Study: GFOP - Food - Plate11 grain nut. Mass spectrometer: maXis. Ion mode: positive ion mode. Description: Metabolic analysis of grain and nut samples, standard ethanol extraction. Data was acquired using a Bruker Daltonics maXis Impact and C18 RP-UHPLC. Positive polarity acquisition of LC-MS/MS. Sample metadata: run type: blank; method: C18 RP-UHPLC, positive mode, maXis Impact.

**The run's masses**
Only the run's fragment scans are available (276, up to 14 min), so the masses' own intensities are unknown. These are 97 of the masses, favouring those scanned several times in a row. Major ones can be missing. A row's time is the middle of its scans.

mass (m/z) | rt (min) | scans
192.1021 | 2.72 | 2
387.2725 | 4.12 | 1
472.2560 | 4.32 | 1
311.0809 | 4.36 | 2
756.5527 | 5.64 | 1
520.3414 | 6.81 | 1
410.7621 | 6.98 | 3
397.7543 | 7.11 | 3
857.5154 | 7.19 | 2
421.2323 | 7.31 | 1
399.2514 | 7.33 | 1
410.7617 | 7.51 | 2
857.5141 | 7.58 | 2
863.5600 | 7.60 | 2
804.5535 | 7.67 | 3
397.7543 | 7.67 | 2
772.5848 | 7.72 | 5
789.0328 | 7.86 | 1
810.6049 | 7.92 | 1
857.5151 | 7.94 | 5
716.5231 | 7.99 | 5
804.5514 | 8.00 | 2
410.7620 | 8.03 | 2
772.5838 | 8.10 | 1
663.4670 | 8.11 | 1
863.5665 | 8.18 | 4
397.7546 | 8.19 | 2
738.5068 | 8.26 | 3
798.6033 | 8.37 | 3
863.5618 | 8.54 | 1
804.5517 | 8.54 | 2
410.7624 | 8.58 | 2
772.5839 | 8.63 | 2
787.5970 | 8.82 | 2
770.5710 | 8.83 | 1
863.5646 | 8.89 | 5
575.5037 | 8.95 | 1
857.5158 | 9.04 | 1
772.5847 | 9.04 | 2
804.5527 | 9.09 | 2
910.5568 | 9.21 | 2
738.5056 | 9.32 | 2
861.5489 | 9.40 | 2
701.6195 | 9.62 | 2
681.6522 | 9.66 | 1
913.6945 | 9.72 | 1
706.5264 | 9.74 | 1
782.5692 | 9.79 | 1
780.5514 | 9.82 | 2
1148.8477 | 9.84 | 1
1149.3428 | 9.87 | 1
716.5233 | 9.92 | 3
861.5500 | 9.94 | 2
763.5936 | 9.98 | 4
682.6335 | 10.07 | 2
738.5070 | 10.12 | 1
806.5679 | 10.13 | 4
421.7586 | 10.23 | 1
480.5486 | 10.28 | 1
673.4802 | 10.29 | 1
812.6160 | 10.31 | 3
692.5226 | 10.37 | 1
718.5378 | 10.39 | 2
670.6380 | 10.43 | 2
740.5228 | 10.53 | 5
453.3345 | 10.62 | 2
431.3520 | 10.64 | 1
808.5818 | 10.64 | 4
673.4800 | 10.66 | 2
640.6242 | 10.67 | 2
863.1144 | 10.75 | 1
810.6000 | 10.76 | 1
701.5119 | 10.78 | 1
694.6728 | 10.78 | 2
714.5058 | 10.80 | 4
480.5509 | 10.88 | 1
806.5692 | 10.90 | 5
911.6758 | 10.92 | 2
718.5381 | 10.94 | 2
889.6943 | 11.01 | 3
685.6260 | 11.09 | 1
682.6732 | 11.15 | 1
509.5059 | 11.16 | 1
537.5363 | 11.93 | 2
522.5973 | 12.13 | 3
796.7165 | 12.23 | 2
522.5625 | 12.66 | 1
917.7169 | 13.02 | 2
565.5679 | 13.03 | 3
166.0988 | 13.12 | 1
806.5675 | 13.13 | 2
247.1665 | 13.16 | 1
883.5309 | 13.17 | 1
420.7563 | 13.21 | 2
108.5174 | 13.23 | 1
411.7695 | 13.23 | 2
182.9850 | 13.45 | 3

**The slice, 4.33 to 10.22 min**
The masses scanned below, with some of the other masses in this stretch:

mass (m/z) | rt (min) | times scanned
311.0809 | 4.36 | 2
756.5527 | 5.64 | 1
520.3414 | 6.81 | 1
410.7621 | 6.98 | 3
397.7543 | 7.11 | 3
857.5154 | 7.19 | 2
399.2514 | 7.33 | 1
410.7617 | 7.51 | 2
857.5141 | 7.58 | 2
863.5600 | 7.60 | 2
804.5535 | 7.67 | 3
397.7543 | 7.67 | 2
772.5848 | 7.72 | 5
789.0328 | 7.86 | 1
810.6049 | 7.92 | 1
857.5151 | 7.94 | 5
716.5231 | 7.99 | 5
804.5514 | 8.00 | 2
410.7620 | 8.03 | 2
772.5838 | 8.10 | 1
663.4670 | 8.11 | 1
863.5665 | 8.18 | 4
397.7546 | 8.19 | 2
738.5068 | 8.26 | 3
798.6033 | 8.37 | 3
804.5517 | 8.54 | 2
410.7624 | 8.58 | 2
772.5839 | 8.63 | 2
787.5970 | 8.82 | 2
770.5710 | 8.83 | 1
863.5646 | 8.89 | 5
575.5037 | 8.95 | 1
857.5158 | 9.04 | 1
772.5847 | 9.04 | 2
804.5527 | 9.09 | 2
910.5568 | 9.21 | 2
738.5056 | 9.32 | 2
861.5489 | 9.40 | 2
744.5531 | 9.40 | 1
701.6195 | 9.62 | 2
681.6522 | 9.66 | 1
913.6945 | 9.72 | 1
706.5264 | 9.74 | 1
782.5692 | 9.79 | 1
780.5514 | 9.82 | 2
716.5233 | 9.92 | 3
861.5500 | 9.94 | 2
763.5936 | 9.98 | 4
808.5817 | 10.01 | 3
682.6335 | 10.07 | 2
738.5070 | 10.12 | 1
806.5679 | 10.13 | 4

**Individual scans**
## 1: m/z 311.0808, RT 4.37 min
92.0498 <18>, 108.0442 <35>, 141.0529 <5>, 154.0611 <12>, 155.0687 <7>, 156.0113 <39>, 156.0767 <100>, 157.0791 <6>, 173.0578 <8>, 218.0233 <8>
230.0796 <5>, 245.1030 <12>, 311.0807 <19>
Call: [M+H]+ of C12H14N4O4S, probably Sulfadimethoxine, COc1cc(NS(=O)(=O)c2ccc(N)cc2)nc(OC)n1. (p = 0.79).
Assigned peaks:
- 311.0807 = C12H15N4O4S+ (precursor)
- 245.1030 = C12H13N4O2+
- 218.0233 = C6H8N3O4S+ from *S(=O)(=O)Nc1cc(OC)nc(OC)n1
- 156.0767 = C6H10N3O2+ from *Nc1cc(OC)nc(OC)n1
- 156.0113 = C6H6NO2S+ from *S(=O)(=O)c1ccc(N)cc1
- 154.0611 = C6H8N3O2+ from *Nc1cc(OC)nc(OC)n1
- 108.0442 = C6H6NO+
- 92.0498 = C6H6N+ from *c1ccc(N)cc1
Possible structures for C12H14N4O4S [M+H]+ (probability):
- 0.79 Sulfadimethoxine, COc1cc(NS(=O)(=O)c2ccc(N)cc2)nc(OC)n1
- 0.09 sulphamoprine, COc1cc(OC)nc(NS(=O)(=O)c2ccc(N)cc2)n1
- 0.05 Sulfadoxine, COc1ncnc(NS(=O)(=O)c2ccc(N)cc2)c1OC
- 0.07 not listed

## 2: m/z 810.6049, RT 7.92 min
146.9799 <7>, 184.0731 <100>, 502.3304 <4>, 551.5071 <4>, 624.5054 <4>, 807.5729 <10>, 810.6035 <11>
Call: [M+H]+ of PC 38:4, C46H84NO8P. (p = 0.95).
Assigned peaks:
- 810.6035 = C46H85NO8P+ (precursor)
- 502.3304 = C26H49NO6P+

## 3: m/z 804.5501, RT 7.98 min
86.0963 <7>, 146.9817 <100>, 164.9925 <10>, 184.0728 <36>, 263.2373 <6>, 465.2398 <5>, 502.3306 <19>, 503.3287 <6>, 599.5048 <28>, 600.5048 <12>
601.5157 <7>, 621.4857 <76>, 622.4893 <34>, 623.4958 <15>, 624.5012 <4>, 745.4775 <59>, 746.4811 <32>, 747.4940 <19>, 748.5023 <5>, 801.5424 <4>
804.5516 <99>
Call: C44H80NNaO8P+; most likely C44H80NO8P as [M+Na]+. No structure assigned. (p = 0.82). Likely class: Glycerophospholipids.
Assigned peaks:
- 747.4940 = C41H73NaO8P+
- 745.4775 = C41H71NaO8P+
- 601.5157 = C37H70NaO4+
- 599.5048 = C39H67O4+
- 502.3306 = C26H49NO6P+
- 263.2373 = C18H31O+
- 164.9925 = C2H7NaO5P+
- 146.9817 = C2H5NaO4P+
- 86.0963 = C5H12N+

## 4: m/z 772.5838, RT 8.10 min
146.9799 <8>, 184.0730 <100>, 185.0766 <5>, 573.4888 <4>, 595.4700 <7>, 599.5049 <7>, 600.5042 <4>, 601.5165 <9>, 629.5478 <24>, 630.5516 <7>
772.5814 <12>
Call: C43H83NO8P+; most likely C43H82NO8P as [M+H]+. No structure assigned. (p = 0.95). Likely class: Glycerophospholipids.
Assigned peaks:
- 772.5814 = C43H83NO8P+ (precursor)
- 629.5478 = C41H73O4+
- 595.4700 = C32H68O7P+
- 573.4888 = C37H65O4+

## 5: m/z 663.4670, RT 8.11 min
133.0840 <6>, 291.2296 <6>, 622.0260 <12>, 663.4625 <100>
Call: Tentative composition C33H68NaO11+. Another ion of the same compound would help confirm this.

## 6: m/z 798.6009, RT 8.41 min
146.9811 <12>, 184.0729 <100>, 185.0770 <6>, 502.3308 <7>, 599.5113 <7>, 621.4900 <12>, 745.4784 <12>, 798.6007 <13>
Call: C45H85NO8P+; most likely C45H84NO8P as [M+H]+. No structure assigned. (p = 0.97).
Assigned peaks:
- 798.6007 = C45H85NO8P+ (precursor)
- 621.4900 = C37H68NO4P+•
- 502.3308 = C26H49NO6P+

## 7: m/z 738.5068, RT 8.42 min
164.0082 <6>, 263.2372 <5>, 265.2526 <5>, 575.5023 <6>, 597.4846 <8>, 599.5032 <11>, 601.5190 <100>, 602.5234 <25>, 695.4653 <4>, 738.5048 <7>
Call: C39H74NNaO8P+; most likely C39H74NO8P as [M+Na]+. No structure assigned. (p = 0.85). Likely class: Glycerophospholipids.
Assigned peaks:
- 738.5048 = C39H74NNaO8P+ (precursor)
- 695.4653 = C37H69NaO8P+
- 601.5190 = C37H70NaO4+
- 599.5032 = C37H68NaO4+
- 597.4846 = C37H66NaO4+
- 265.2526 = C18H33O+
- 263.2372 = C18H31O+
- 164.0082 = C2H8NNaO4P+

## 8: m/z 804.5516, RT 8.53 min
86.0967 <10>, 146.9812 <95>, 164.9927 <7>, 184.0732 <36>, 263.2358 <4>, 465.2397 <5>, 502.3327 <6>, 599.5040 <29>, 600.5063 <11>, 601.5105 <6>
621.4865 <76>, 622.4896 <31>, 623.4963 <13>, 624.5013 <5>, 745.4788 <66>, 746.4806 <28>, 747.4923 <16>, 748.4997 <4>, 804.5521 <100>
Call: C44H80NNaO8P+; most likely C44H80NO8P as [M+Na]+. No structure assigned. (p = 0.82). Likely class: Glycerophospholipids.
Assigned peaks:
- 804.5521 = C44H80NNaO8P+ (precursor)
- 747.4923 = C41H73NaO8P+
- 745.4788 = C41H71NaO8P+
- 263.2358 = C16H32NaO+
- 164.9927 = C2H7NaO5P+
- 146.9812 = C2H5NaO4P+
- 86.0967 = C5H12N+

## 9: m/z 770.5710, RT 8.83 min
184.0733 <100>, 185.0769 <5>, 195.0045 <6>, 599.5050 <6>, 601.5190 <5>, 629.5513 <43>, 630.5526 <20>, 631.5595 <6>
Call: The ion is C43H81NO8P+. (p = 1.00). Likely class: Glycerophospholipids.
Assigned peaks:
- 629.5513 = C41H73O4+
- 601.5190 = C39H69O4+
- 599.5050 = C39H67O4+
- 195.0045 = C5H8O6P+

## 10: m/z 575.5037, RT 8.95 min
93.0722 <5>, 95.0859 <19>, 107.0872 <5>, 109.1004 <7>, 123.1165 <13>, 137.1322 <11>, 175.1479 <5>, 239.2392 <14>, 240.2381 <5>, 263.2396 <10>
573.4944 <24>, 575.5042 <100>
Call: Low-mass fragments fit 137.1322 C10H17+, 123.1165 C9H15+, 95.0859 C7H11+. No confident formula. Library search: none.

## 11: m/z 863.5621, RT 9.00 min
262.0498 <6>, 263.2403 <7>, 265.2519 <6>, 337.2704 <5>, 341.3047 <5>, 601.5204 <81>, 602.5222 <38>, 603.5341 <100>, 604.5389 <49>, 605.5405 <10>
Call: C45H84O13P+; most likely C45H83O13P as [M+H]+. No structure assigned. (p = 0.90).
Assigned peaks:
- 603.5341 = C39H71O4+
- 601.5204 = C39H69O4+
- 341.3047 = C21H41O3+
- 265.2519 = C18H33O+

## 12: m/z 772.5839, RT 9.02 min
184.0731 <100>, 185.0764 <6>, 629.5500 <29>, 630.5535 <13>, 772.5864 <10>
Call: The ion is C43H83NO8P+. (p = 0.98). Likely class: Glycerophospholipids.
Assigned peaks:
- 772.5864 = C43H83NO8P+ (precursor)
- 629.5500 = C41H73O4+

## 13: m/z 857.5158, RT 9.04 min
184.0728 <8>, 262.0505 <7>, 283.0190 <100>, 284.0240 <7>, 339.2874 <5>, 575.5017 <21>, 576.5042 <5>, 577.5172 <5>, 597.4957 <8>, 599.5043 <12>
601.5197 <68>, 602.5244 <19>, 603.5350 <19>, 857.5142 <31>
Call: C43H79NaO13P+; most likely C43H79O13P as [M+Na]+. No structure assigned. (p = 0.96). Likely class: Glycerophospholipids.
Assigned peaks:
- 857.5142 = C43H79NaO13P+ (precursor)
- 599.5043 = C39H67O4+
- 339.2874 = C19H40NaO3+
- 283.0190 = C6H13NaO9P+

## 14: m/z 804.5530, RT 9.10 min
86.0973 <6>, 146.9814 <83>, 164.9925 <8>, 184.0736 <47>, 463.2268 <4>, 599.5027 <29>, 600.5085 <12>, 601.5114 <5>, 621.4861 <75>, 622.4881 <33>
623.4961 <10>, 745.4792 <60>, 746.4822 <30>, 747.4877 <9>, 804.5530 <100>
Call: C44H80NNaO8P+; most likely C44H80NO8P as [M+Na]+. No structure assigned. (p = 0.83).
Assigned peaks:
- 804.5530 = C44H80NNaO8P+ (precursor)
- 745.4792 = C41H71NaO8P+
- 164.9925 = C2H7NaO5P+
- 146.9814 = C2H5NaO4P+
- 86.0973 = C5H12N+

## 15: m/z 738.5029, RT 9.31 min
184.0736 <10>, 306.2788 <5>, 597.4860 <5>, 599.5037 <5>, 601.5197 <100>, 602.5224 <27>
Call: Tentative composition C39H74NNaO8P+. (p = 0.86).
Assigned peaks:
- 306.2788 = C20H36NO+

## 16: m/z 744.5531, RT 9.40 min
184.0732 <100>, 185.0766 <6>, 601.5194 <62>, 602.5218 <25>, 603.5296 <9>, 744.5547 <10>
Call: The ion is C41H79NO8P+. (p = 0.99).
Assigned peaks:
- 744.5547 = C41H79NO8P+ (precursor)
- 601.5194 = C39H69O4+

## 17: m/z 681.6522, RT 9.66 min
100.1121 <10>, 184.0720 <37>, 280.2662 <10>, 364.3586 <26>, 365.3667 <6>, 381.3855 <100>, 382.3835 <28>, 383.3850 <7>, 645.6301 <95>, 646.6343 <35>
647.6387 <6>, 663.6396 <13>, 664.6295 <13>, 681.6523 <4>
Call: Mass differences fit H2O to 663.6396, 2 H2O to 645.6301. Low-mass fragments fit 100.1121 C6H14N+. No confident formula. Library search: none.

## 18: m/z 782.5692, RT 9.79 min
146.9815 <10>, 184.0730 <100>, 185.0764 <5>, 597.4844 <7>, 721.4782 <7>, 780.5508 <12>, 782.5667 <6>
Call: Tentative composition C44H81NO8P+. (p = 0.70). Likely class: Glycerophospholipids.
Assigned peaks:
- 782.5667 = C44H81NO8P+ (precursor)
- 597.4844 = C32H70O7P+

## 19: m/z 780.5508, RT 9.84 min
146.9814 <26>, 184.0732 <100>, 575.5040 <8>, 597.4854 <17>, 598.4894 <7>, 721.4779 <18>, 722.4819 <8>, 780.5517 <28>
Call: Tentative composition C42H80NNaO8P+. (p = 0.62). Likely class: Glycerophospholipids.
Assigned peaks:
- 780.5517 = C42H80NNaO8P+ (precursor)
- 721.4779 = C39H71NaO8P+
- 146.9814 = C2H5NaO4P+

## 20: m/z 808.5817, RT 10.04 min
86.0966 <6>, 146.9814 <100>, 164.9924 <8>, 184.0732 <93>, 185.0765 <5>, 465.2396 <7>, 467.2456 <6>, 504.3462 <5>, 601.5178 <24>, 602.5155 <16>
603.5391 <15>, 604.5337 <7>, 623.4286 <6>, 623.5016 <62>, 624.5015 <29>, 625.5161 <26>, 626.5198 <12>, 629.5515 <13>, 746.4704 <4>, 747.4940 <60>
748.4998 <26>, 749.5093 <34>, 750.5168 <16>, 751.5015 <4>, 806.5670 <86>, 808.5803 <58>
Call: Mass differences fit C3H9N to 749.5093. Low-mass fragments fit 86.0966 C5H12N+. No confident formula. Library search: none.

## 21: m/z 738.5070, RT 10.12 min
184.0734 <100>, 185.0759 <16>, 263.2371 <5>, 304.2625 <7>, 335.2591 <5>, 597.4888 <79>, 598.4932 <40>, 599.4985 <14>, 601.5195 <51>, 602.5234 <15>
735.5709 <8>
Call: The ion is C41H73NO8P+. (p = 1.00).
Assigned peaks:
- 601.5195 = C39H69O4+
- 598.4932 = C39H66O4+•
- 597.4888 = C39H65O4+
- 335.2591 = C21H35O3+
- 304.2625 = C20H34NO+
- 263.2371 = C18H31O+

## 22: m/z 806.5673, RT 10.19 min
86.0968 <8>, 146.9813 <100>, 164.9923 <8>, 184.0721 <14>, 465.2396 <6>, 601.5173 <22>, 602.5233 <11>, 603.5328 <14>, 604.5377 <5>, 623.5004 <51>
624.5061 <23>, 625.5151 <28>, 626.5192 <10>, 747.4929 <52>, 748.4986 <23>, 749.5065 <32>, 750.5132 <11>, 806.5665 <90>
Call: Tentative composition C44H82NNaO8P+. (p = 0.74).
Assigned peaks:
- 806.5665 = C44H82NNaO8P+ (precursor)
- 749.5065 = C41H75NaO8P+
- 747.4929 = C41H73NaO8P+
- 465.2396 = C23H39NaO6P+
- 164.9923 = C2H7NaO5P+
- 146.9813 = C2H5NaO4P+
- 86.0968 = C5H12N+

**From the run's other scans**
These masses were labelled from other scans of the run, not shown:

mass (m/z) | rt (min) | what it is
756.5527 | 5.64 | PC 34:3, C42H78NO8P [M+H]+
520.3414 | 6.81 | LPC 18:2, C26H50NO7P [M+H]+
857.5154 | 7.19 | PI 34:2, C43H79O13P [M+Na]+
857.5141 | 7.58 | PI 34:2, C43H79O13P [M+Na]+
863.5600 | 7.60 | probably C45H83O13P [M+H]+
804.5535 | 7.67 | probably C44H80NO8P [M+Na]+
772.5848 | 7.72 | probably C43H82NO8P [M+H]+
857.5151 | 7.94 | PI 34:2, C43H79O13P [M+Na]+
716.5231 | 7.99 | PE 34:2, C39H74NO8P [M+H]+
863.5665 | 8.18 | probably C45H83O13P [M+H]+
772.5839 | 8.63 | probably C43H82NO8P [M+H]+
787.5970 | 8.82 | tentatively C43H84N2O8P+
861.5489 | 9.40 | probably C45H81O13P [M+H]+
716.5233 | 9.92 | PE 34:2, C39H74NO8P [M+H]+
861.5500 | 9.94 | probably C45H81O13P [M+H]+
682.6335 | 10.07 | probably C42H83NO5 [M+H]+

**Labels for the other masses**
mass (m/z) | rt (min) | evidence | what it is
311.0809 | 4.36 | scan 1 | likely Sulfadimethoxine, C12H14N4O4S [M+H]+, often an added standard
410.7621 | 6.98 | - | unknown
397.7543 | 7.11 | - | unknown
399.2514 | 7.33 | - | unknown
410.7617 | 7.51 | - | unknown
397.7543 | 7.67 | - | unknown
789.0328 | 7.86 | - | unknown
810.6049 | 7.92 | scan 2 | PC 38:4, C46H84NO8P [M+H]+
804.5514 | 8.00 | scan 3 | probably C44H80NO8P [M+Na]+
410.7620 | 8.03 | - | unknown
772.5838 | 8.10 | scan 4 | probably C43H82NO8P [M+H]+
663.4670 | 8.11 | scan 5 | tentatively C33H68NaO11+
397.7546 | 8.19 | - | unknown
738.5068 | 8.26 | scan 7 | probably C39H74NO8P [M+Na]+
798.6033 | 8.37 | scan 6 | probably C45H84NO8P [M+H]+
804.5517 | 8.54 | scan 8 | probably C44H80NO8P [M+Na]+
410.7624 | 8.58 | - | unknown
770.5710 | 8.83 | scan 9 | C43H81NO8P+
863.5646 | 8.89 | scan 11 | probably C45H83O13P [M+H]+
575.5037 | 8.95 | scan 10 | unknown
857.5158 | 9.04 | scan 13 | probably C43H79O13P [M+Na]+
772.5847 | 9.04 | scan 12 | C43H83NO8P+
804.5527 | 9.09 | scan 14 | probably C44H80NO8P [M+Na]+
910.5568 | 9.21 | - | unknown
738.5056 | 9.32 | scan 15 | tentatively C39H74NNaO8P+
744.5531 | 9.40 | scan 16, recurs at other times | C41H79NO8P+ (perhaps background, or a peak's tail)
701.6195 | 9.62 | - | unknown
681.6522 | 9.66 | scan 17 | unknown
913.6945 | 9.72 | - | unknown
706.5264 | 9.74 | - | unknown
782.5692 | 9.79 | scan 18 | tentatively C44H81NO8P+
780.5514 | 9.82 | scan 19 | tentatively C42H80NNaO8P+
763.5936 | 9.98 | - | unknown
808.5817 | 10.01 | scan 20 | unknown
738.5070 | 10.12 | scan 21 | C41H73NO8P+
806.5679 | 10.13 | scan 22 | tentatively C44H82NNaO8P+